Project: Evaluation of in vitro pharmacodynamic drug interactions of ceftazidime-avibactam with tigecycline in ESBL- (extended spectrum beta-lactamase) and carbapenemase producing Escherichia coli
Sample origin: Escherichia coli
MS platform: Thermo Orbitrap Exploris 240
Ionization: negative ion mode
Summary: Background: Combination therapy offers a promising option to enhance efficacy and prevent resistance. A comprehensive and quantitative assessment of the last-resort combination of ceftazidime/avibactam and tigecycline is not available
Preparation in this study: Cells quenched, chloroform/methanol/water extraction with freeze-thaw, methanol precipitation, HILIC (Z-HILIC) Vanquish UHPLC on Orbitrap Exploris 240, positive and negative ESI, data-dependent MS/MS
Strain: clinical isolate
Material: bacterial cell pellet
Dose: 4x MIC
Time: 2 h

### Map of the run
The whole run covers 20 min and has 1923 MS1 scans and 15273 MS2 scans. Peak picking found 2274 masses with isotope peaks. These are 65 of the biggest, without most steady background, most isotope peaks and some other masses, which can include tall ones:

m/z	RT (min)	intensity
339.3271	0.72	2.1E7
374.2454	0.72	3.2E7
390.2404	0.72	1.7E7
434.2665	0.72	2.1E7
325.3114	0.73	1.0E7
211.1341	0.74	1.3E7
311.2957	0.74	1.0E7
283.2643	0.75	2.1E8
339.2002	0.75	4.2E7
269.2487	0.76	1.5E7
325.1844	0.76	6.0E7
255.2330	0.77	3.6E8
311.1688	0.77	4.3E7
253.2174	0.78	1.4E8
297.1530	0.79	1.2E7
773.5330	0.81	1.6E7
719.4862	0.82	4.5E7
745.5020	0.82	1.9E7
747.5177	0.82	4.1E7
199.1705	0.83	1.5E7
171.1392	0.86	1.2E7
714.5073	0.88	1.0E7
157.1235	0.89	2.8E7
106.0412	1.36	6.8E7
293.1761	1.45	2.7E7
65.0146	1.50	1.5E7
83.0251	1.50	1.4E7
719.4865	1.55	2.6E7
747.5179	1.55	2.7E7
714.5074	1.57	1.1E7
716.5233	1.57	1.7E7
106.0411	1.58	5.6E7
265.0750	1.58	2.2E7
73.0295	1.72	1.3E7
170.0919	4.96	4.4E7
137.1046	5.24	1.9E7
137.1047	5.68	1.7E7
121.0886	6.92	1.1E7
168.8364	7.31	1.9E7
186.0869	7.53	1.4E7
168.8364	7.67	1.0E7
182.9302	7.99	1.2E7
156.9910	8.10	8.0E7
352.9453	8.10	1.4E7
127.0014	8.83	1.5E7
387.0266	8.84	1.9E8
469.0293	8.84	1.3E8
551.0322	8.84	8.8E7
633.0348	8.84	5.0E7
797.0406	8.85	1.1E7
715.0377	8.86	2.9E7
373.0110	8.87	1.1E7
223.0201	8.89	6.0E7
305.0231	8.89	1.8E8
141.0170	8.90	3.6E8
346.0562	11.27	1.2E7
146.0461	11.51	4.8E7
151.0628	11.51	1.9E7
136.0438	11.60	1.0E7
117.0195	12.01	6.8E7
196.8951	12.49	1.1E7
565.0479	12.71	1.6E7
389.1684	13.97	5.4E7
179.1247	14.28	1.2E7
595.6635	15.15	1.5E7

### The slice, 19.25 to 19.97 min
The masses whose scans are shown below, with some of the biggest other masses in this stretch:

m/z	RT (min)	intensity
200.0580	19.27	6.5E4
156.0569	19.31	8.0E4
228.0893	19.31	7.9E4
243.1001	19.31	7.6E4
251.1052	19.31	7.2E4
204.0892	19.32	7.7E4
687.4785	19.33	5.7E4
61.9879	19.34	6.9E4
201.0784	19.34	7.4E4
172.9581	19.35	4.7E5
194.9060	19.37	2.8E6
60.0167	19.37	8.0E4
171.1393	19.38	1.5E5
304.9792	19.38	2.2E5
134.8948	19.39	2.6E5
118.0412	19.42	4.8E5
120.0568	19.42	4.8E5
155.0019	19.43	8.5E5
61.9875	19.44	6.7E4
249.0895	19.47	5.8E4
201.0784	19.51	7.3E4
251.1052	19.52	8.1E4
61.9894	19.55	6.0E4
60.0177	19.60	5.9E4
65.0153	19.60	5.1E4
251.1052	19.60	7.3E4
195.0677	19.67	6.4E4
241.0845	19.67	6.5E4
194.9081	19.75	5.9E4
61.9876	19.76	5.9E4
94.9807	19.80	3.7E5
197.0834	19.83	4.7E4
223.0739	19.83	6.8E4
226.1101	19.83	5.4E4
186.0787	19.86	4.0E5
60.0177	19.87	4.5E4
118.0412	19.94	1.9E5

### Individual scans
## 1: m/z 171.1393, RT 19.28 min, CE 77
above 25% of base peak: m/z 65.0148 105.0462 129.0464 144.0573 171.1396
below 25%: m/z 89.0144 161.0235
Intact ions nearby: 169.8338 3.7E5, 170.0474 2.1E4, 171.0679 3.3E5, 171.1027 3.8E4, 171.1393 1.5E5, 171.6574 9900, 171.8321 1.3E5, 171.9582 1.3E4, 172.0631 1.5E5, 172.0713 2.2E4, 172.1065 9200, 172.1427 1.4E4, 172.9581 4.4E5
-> C10H19O2-; most likely C10H20O2 as [M-H]-. No structure assigned. Some main peaks are unassigned, so the spectrum may be mixed. The spectrum may be mixed.

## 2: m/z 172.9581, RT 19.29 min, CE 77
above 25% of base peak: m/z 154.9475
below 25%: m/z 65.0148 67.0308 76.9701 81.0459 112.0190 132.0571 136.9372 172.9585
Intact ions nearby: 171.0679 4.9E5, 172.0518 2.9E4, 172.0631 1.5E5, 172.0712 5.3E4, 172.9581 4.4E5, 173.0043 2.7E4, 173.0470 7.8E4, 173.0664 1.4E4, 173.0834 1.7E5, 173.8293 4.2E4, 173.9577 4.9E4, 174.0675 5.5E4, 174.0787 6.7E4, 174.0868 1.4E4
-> Best ion formula, uncertain: C2H5O5S2-. This scan alone may not settle the call. Confidence 0.84.
Fragment ions:
172.9585 = C2H5O5S2- (precursor)
154.9475 = C2H3O4S2- loss of H2O
136.9372 = C2HO3S2- loss of 2 H2O
76.9701 = CHO2S- loss of CH4O3S

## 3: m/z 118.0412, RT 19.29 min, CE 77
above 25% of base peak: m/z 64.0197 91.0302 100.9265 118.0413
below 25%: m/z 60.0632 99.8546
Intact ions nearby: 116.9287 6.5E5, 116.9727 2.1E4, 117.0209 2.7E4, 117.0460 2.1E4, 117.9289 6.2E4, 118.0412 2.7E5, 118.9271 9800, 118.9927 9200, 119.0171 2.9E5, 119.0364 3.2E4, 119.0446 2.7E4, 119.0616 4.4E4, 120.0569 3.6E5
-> C6H4N3-; most likely C6H5N3 as [M-H]-. No structure assigned.

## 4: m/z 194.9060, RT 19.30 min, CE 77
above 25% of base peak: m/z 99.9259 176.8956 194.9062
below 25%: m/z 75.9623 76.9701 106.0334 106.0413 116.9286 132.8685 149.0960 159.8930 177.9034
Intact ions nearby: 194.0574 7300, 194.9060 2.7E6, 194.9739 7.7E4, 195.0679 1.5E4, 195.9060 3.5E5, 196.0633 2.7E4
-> Reads as inorganic or metal-containing ion. Confidence 0.80.

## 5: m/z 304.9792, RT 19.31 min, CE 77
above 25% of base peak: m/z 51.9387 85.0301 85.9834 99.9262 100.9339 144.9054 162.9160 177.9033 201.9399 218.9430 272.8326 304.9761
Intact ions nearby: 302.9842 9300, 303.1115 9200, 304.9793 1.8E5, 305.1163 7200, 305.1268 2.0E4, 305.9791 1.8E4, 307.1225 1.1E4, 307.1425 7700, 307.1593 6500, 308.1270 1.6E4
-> Reads as inorganic or metal-containing ion. Confidence 0.80.

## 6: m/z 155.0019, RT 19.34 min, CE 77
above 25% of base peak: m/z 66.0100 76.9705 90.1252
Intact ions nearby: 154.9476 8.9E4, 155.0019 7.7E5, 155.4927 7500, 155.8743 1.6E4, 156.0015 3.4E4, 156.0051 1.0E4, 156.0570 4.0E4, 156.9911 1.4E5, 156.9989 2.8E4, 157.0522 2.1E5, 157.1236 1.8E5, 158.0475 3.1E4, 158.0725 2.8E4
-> Best ion formula, uncertain: C3H7O5S-. This scan alone may not settle the call.

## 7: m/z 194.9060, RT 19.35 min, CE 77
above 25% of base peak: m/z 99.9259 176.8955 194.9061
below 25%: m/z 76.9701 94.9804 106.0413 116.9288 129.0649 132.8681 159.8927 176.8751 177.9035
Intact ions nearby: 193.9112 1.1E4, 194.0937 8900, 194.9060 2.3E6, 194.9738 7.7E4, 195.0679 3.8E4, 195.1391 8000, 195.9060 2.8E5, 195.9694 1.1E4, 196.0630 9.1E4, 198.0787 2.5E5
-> Reads as inorganic or metal-containing ion. Confidence 0.80.

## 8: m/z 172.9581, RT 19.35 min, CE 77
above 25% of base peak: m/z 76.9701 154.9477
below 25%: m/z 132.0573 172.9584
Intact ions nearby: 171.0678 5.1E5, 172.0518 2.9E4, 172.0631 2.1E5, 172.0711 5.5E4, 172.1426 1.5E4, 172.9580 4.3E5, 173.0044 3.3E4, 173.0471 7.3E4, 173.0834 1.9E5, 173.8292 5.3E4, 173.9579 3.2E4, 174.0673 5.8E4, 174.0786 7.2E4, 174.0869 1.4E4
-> Best ion formula, uncertain: C2H5O5S2-. This scan alone may not settle the call. Confidence 0.84.
Fragment ions:
172.9584 = C2H5O5S2- (precursor)
154.9477 = C2H3O4S2- loss of H2O
76.9701 = CHO2S- loss of CH4O3S

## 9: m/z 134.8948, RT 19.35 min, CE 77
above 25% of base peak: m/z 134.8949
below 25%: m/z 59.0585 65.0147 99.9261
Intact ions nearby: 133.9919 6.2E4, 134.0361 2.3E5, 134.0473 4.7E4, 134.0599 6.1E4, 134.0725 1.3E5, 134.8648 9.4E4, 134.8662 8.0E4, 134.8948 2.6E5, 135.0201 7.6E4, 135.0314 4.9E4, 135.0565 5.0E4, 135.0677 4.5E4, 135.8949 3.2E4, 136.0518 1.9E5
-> Reads as inorganic or metal-containing ion. This scan alone may not settle the call. Confidence 0.78. The spectrum may be mixed.

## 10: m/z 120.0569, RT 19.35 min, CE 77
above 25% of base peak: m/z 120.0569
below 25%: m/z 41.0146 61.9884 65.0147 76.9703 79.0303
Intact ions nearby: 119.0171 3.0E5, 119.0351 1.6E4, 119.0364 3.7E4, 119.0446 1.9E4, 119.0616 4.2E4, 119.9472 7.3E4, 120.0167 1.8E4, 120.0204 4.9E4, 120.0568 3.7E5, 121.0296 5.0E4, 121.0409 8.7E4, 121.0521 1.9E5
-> The ion is C6H6N3-.

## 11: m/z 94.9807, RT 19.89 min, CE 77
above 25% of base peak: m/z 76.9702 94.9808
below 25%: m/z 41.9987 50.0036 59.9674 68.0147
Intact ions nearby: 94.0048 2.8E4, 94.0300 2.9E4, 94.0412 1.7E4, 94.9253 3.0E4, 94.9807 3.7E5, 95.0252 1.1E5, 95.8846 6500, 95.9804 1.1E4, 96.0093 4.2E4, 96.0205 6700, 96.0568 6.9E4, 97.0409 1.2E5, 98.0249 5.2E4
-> The ion is CH3O3S-. This scan alone may not settle the call. Confidence 0.98.
Chance of each structure for CH4O3S [M-H]-:
Methanesulfonic acid, CS(=O)(=O)O 0.22
C=S(=O)(O)O 0.05
something else 0.73
Fragment ions:
94.9808 = CH3O3S- (precursor)
76.9702 = CHO2S- loss of H2O

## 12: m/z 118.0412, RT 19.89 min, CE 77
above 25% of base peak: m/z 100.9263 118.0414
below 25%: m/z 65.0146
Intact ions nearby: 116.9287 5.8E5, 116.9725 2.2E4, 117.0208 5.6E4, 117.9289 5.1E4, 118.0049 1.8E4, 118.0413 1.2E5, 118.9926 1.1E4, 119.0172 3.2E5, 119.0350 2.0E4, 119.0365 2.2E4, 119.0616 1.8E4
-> The ion is C6H4N3-. This scan alone may not settle the call.

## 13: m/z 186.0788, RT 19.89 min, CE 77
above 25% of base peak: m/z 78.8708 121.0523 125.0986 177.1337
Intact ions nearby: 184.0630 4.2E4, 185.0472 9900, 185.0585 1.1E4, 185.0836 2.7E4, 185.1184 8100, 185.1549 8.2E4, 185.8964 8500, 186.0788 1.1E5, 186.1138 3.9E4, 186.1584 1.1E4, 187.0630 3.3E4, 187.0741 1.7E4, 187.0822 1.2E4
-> Best ion formula, uncertain: C9H8N5-. Some main peaks are unassigned, so the spectrum may be mixed.

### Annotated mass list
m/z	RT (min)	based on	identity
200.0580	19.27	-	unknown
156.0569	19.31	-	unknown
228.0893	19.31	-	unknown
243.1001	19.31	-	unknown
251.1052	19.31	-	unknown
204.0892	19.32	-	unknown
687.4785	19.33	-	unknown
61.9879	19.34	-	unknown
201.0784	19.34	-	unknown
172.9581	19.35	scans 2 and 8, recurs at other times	tentatively C2H5O5S2- (perhaps background, or a peak's tail)
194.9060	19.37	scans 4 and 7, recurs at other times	probably an inorganic or metal-containing ion (perhaps background, or a peak's tail)
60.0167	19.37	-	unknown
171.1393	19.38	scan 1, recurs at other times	probably C10H20O2 [M-H]- (the spectrum may be mixed) (perhaps background, or a peak's tail)
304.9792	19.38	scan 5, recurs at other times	probably an inorganic or metal-containing ion (perhaps background, or a peak's tail)
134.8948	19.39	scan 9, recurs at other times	probably an inorganic or metal-containing ion (perhaps background, or a peak's tail)
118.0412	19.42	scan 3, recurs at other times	probably C6H5N3 [M-H]- (perhaps background, or a peak's tail)
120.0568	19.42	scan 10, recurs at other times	probably C6H6N3- (perhaps background, or a peak's tail)
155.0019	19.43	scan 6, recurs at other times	tentatively C3H7O5S- (perhaps background, or a peak's tail)
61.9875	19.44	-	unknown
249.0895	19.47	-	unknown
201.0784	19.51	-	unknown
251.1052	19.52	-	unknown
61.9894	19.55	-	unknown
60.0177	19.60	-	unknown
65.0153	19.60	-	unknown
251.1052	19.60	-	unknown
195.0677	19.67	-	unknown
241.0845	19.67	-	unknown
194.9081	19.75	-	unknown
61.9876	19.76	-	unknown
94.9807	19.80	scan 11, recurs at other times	probably CH3O3S- (perhaps background, or a peak's tail)
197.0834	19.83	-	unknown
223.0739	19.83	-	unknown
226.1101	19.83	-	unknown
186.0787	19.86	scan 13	tentatively C9H8N5- (the spectrum may be mixed)
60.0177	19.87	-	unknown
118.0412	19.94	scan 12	probably C6H4N3-